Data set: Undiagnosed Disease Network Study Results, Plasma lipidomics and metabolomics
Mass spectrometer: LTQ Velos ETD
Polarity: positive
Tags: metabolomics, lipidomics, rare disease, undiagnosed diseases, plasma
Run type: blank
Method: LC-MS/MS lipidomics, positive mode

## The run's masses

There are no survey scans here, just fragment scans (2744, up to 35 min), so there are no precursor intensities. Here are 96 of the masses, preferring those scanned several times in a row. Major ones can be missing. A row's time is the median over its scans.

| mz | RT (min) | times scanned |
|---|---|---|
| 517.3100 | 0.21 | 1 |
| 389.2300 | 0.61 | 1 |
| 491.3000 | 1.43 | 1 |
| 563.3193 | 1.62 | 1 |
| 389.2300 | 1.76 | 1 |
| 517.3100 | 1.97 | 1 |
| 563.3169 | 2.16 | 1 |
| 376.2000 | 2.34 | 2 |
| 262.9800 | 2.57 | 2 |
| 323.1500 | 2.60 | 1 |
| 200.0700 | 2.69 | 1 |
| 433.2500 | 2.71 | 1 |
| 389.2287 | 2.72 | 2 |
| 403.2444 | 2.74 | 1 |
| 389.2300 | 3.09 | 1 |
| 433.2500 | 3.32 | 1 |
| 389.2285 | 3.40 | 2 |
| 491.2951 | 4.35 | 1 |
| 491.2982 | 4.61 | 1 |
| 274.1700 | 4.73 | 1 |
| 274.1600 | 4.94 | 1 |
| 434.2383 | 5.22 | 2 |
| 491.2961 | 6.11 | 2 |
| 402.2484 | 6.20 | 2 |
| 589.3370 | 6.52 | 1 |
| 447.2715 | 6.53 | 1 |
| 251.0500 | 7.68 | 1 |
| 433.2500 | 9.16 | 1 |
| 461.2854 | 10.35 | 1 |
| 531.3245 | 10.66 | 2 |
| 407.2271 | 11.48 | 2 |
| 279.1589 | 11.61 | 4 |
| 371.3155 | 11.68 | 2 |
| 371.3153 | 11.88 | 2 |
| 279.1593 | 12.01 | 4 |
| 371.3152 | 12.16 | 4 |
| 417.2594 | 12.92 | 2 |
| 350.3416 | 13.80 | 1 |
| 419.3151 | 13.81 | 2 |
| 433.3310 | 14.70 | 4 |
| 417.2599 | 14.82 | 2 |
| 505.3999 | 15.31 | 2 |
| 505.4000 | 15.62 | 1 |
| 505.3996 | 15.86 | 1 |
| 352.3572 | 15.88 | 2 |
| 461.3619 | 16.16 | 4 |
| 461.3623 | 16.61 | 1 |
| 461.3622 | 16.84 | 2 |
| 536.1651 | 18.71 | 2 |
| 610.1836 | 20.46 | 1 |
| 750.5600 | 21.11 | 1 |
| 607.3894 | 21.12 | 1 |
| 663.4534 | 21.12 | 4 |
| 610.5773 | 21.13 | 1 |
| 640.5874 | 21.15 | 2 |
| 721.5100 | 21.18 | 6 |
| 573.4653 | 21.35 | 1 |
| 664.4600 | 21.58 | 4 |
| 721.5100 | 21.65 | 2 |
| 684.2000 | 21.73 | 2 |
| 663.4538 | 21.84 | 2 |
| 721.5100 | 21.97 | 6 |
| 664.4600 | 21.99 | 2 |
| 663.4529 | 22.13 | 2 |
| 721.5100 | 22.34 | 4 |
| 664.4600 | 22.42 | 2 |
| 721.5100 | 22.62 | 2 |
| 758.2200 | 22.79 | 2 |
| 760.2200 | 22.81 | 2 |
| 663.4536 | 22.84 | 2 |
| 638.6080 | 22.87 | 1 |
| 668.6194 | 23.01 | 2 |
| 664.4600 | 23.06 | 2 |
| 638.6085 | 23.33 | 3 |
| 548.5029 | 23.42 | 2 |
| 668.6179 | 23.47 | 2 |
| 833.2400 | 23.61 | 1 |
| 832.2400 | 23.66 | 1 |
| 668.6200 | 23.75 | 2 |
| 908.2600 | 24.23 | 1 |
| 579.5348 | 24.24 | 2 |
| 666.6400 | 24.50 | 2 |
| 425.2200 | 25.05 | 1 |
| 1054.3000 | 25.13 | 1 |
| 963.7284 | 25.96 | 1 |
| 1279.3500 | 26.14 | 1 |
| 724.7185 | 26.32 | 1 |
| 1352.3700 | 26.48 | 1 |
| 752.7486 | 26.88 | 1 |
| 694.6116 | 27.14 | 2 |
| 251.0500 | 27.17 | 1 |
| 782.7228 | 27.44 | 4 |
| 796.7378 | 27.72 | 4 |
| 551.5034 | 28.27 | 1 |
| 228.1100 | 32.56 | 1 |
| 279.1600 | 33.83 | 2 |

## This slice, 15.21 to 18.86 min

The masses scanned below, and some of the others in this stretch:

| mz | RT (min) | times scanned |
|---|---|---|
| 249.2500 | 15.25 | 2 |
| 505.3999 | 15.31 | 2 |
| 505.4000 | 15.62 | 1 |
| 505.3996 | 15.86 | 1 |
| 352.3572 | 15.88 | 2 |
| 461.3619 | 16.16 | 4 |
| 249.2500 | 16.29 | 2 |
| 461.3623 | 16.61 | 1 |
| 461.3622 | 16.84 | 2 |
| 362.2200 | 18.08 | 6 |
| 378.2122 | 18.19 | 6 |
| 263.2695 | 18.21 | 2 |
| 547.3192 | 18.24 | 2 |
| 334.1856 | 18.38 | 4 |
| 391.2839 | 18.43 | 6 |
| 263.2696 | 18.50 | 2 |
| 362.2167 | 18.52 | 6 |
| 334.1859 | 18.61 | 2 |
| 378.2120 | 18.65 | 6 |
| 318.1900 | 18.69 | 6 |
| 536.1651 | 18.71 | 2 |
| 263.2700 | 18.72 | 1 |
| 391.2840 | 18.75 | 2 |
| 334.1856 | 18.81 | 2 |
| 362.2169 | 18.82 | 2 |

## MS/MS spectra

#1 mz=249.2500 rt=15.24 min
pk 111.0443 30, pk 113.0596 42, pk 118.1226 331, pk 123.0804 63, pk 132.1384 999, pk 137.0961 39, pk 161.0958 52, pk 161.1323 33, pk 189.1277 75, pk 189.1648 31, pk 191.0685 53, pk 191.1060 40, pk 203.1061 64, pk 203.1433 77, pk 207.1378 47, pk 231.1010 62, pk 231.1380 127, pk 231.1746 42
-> Not annotated.

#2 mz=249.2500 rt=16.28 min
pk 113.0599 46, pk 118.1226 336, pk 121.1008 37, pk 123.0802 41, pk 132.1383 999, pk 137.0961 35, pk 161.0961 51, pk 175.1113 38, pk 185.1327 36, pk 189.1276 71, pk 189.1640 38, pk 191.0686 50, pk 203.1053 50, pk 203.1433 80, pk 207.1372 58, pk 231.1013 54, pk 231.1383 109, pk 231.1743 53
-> No annotation.

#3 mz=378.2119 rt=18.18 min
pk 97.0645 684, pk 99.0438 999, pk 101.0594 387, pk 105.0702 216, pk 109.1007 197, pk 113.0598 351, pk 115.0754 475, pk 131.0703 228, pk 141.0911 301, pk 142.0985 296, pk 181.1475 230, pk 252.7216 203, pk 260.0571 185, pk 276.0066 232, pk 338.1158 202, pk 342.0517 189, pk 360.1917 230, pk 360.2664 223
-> Tentative composition C17H32NO8+. The call may need more than this one scan.
Assigned peaks:
- 141.0911 C8H13O2+
- 131.0703 C6H11O3+
- 115.0754 C6H11O2+
- 113.0598 C6H9O2+
- 109.1007 C8H13+
- 105.0702 C8H9+
- 101.0594 C5H9O2+
- 99.0438 C5H7O2+
- 97.0645 C6H9O+

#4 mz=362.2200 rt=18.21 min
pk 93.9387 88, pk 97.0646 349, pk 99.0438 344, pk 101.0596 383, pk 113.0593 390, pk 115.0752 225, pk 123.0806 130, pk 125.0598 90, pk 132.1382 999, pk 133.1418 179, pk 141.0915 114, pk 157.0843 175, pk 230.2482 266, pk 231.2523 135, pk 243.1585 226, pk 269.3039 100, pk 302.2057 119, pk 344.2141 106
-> Low-mass fragments fit 132.1382 C7H18NO+, 125.0598 C7H9O2+, 123.0806 C8H11O+, 115.0752 C6H11O2+, 113.0593 C6H9O2+, 101.0596 C5H9O2+, 99.0438 C5H7O2+, 97.0646 C6H9O+.

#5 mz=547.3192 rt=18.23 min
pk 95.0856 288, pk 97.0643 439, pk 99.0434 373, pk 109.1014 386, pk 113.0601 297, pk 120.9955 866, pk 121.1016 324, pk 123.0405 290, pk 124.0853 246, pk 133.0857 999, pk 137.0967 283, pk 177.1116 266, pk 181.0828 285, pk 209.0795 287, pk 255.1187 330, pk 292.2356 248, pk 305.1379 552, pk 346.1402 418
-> Low-mass fragments fit 133.0857 C6H13O3+, 121.1016 C9H13+, 113.0601 C6H9O2+, 109.1014 C8H13+, 95.0856 C7H11+. Commonly read as 133.0857 (polyethylene glycol unit), though other structures fit.

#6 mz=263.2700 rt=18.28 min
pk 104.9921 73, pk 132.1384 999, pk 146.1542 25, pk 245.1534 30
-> Tentative composition C14H35N2O2+.
Assigned peaks:
- 132.1384 C7H18NO+

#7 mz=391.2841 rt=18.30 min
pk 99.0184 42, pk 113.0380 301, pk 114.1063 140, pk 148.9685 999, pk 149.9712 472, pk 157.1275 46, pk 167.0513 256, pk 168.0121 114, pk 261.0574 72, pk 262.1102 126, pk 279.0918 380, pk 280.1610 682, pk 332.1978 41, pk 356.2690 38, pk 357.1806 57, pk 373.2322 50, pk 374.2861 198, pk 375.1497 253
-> Tentative composition C24H39O4+. Some main peaks are unassigned, so the spectrum may be mixed.

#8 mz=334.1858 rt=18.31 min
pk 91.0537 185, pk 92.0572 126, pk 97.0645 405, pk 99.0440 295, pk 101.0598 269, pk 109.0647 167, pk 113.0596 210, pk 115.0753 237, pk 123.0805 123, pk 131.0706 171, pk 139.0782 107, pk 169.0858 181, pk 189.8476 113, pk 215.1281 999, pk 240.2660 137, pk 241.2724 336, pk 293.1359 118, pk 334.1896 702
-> Tentative composition C15H28NO7+. The call may need more than this one scan.
Assigned peaks:
- 334.1896 C15H28NO7+ (precursor)
- 215.1281 C11H19O4+
- 169.0858 C9H13O3+
- 131.0706 C6H11O3+
- 123.0805 C8H11O+
- 115.0753 C6H11O2+
- 113.0596 C6H9O2+
- 109.0647 C7H9O+
- 101.0598 C5H9O2+
- 99.0440 C5H7O2+
- 97.0645 C6H9O+
- 91.0537 C7H7+

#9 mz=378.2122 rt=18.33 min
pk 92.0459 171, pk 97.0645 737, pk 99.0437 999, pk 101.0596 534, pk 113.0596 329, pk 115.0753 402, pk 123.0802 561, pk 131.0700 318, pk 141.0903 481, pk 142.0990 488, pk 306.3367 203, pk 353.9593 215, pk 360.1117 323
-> Tentative composition C17H32NO8+. The call may need more than this one scan.
Assigned peaks:
- 141.0903 C8H13O2+
- 131.0700 C6H11O3+
- 123.0802 C8H11O+
- 115.0753 C6H11O2+
- 113.0596 C6H9O2+
- 101.0596 C5H9O2+
- 99.0437 C5H7O2+
- 97.0645 C6H9O+

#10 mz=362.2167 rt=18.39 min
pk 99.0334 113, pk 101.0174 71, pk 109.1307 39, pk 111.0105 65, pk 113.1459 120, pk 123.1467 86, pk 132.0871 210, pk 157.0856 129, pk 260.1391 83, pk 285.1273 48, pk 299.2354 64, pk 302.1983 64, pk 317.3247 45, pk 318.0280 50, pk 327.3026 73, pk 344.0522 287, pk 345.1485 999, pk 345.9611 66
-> The ion is C17H32NO7+. This scan alone may not settle the call. Some main peaks are unassigned, so the spectrum may be mixed.

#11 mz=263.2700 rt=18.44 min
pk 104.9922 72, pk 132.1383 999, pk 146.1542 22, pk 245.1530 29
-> Tentative composition C14H35N2O2+.
Assigned peaks:
- 132.1383 C7H18NO+

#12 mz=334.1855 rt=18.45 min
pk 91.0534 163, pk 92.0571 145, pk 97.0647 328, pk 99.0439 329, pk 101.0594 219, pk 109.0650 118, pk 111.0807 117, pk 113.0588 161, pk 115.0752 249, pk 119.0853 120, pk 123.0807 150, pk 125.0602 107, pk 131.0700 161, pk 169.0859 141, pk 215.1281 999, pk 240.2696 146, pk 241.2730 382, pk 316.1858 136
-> Tentative composition C15H28NO7+. The call may need more than this one scan.
Assigned peaks:
- 215.1281 C11H19O4+
- 169.0859 C9H13O3+
- 131.0700 C6H11O3+
- 125.0602 C7H9O2+
- 123.0807 C8H11O+
- 119.0853 C9H11+
- 115.0752 C6H11O2+
- 113.0588 C6H9O2+
- 111.0807 C7H11O+
- 109.0650 C7H9O+
- 101.0594 C5H9O2+
- 99.0439 C5H7O2+
- 97.0647 C6H9O+
- 91.0534 C7H7+

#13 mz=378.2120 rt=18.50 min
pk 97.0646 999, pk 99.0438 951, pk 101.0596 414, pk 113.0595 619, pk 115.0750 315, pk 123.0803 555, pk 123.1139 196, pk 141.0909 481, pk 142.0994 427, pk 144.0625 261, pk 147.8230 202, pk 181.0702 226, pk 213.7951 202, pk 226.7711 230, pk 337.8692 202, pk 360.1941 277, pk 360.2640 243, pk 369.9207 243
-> Tentative composition C17H32NO8+. The call may need more than this one scan.
Assigned peaks:
- 181.0702 C6H13O6+
- 141.0909 C8H13O2+
- 123.0803 C8H11O+
- 115.0750 C6H11O2+
- 113.0595 C6H9O2+
- 101.0596 C5H9O2+
- 99.0438 C5H7O2+
- 97.0646 C6H9O+

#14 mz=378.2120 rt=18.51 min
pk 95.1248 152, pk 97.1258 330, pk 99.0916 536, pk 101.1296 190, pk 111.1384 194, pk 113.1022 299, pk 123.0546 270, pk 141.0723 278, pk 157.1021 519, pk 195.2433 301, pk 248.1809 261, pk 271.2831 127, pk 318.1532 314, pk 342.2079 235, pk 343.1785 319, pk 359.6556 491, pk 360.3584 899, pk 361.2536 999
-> Low-mass fragments fit 99.0916 C5H11N2+.

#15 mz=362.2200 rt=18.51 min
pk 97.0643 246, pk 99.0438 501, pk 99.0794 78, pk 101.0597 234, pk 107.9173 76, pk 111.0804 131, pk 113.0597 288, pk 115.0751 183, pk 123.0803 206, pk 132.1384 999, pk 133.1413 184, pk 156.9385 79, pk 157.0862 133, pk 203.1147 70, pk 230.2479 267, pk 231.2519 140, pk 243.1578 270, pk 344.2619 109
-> Low-mass fragments fit 157.0862 C8H13O3+, 132.1384 C7H18NO+, 123.0803 C8H11O+, 115.0751 C6H11O2+, 113.0597 C6H9O2+, 111.0804 C7H11O+, 101.0597 C5H9O2+, 99.0438 C5H7O2+.

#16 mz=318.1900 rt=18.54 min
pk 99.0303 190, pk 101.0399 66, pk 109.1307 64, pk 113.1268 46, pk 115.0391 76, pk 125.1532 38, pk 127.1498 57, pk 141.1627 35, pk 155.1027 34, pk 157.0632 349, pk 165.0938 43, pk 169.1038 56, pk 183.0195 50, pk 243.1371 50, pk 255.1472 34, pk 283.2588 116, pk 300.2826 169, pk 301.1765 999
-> The ion is C15H28NO6+. This scan alone may not settle the call. Some main peaks are unassigned, so the spectrum may be mixed.

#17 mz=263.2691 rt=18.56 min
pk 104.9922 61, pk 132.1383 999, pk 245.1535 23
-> Tentative composition C14H35N2O2+.
Assigned peaks:
- 132.1383 C7H18NO+

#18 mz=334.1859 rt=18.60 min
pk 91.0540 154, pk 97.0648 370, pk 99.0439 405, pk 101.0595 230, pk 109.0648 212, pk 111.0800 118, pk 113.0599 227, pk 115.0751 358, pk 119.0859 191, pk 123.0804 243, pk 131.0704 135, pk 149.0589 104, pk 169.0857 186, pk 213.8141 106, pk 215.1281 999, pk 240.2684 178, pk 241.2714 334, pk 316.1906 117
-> Tentative composition C15H28NO7+. The call may need more than this one scan.
Assigned peaks:
- 215.1281 C11H19O4+
- 169.0857 C9H13O3+
- 149.0589 C9H9O2+
- 131.0704 C6H11O3+
- 123.0804 C8H11O+
- 119.0859 C9H11+
- 115.0751 C6H11O2+
- 113.0599 C6H9O2+
- 111.0800 C7H11O+
- 109.0648 C7H9O+
- 101.0595 C5H9O2+
- 99.0439 C5H7O2+
- 97.0648 C6H9O+
- 91.0540 C7H7+

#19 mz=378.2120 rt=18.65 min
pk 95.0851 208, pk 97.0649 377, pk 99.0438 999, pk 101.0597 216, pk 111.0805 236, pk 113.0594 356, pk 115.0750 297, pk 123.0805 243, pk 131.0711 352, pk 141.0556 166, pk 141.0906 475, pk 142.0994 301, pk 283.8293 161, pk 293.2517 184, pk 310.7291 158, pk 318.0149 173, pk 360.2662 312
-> Tentative composition C17H32NO8+. The call may need more than this one scan.
Assigned peaks:
- 141.0906 C8H13O2+
- 141.0556 C7H9O3+
- 131.0711 C6H11O3+
- 123.0805 C8H11O+
- 115.0750 C6H11O2+
- 113.0594 C6H9O2+
- 111.0805 C7H11O+
- 101.0597 C5H9O2+
- 99.0438 C5H7O2+
- 97.0649 C6H9O+
- 95.0851 C7H11+

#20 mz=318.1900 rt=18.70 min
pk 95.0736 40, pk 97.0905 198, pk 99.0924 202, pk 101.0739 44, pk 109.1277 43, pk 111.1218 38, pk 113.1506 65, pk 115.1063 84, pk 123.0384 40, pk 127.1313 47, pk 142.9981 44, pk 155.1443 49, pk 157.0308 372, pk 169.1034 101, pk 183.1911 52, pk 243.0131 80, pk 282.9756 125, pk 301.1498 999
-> The ion is C15H28NO6+. This scan alone may not settle the call.

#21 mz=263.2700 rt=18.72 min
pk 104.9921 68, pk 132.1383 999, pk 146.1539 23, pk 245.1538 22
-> Tentative composition C14H35N2O2+.
Assigned peaks:
- 132.1383 C7H18NO+

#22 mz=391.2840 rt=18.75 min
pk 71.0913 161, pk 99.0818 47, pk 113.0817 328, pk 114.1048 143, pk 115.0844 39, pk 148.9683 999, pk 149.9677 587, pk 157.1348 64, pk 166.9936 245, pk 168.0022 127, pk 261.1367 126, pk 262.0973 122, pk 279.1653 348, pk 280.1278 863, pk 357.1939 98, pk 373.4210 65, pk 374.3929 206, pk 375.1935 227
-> Tentative composition C24H39O4+. Some main peaks are unassigned, so the spectrum may be mixed.

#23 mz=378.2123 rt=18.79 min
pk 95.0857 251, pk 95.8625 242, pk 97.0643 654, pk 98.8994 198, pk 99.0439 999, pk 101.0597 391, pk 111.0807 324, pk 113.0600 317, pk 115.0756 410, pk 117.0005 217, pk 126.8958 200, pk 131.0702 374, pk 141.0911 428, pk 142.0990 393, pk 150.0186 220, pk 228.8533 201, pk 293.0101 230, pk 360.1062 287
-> Tentative composition C17H32NO8+. The call may need more than this one scan.
Assigned peaks:
- 150.0186 C7H4NO3+
- 141.0911 C8H13O2+
- 131.0702 C6H11O3+
- 115.0756 C6H11O2+
- 113.0600 C6H9O2+
- 111.0807 C7H11O+
- 101.0597 C5H9O2+
- 99.0439 C5H7O2+
- 97.0643 C6H9O+
- 95.0857 C7H11+

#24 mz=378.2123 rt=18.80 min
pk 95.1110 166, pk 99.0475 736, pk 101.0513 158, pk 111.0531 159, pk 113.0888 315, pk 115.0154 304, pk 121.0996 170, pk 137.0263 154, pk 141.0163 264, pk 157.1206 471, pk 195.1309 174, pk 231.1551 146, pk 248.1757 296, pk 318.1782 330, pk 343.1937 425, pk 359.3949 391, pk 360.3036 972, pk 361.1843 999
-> Unknown.

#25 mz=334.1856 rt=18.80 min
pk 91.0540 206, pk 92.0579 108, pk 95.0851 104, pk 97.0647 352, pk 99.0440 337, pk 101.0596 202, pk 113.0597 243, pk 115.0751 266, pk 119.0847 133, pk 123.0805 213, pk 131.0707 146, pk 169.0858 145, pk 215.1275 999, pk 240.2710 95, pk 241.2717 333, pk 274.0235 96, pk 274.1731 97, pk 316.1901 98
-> Tentative composition C15H28NO7+. The call may need more than this one scan.
Assigned peaks:
- 215.1275 C11H19O4+
- 169.0858 C9H13O3+
- 131.0707 C6H11O3+
- 123.0805 C8H11O+
- 119.0847 C9H11+
- 115.0751 C6H11O2+
- 113.0597 C6H9O2+
- 101.0596 C5H9O2+
- 99.0440 C5H7O2+
- 97.0647 C6H9O+
- 95.0851 C7H11+
- 91.0540 C7H7+

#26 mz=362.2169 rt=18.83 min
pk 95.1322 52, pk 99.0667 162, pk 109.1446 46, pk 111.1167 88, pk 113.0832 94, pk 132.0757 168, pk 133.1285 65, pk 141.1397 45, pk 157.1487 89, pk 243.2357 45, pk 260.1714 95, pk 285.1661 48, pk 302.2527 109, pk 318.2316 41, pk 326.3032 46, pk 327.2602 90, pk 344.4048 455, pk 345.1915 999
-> Ion C17H32NO7+, likely [M+NH4]+ of C17H28O7; structure open. This scan alone may not settle the call.
Assigned peaks:
- 345.1915 C17H29O7+ loss of NH3
- 111.1167 C8H15+

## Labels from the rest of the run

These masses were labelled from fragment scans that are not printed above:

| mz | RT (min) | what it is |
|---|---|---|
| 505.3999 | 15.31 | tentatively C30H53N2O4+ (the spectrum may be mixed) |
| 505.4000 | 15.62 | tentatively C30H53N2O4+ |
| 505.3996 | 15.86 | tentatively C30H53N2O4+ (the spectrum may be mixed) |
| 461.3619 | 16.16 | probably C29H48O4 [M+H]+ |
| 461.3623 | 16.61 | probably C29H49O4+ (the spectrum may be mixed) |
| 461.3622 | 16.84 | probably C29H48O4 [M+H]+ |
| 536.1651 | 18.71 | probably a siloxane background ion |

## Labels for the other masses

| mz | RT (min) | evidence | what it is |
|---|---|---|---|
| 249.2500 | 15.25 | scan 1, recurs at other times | unassigned (perhaps background, or a peak's tail) |
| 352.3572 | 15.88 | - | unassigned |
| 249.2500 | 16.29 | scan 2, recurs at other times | unassigned (perhaps background, or a peak's tail) |
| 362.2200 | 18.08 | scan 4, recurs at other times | unassigned (perhaps background, or a peak's tail) |
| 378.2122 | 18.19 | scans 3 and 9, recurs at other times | tentatively C17H32NO8+ (perhaps background, or a peak's tail) |
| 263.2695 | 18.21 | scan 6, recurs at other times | tentatively C14H35N2O2+ (perhaps background, or a peak's tail) |
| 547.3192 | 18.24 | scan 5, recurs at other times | unassigned (perhaps background, or a peak's tail) |
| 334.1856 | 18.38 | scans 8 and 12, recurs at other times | tentatively C15H28NO7+ (perhaps background, or a peak's tail) |
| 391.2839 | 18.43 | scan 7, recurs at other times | tentatively C24H39O4+ (the spectrum may be mixed) (perhaps background, or a peak's tail) |
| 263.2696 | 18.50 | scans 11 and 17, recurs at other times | tentatively C14H35N2O2+ (perhaps background, or a peak's tail) |
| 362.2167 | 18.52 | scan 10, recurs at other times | probably C17H32NO7+ (the spectrum may be mixed) (perhaps background, or a peak's tail) |
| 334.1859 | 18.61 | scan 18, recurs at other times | tentatively C15H28NO7+ (perhaps background, or a peak's tail) |
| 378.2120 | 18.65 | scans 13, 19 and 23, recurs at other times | tentatively C17H32NO8+ (perhaps background, or a peak's tail) |
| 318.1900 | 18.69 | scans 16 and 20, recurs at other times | probably C15H28NO6+ (the spectrum may be mixed) (perhaps background, or a peak's tail) |
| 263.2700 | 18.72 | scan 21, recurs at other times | tentatively C14H35N2O2+ (perhaps background, or a peak's tail) |
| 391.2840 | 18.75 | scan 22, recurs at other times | tentatively C24H39O4+ (the spectrum may be mixed) (perhaps background, or a peak's tail) |
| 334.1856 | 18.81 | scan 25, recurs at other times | tentatively C15H28NO7+ (perhaps background, or a peak's tail) |
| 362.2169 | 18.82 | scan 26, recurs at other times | probably C17H28O7 [M+NH4]+ (perhaps background, or a peak's tail) |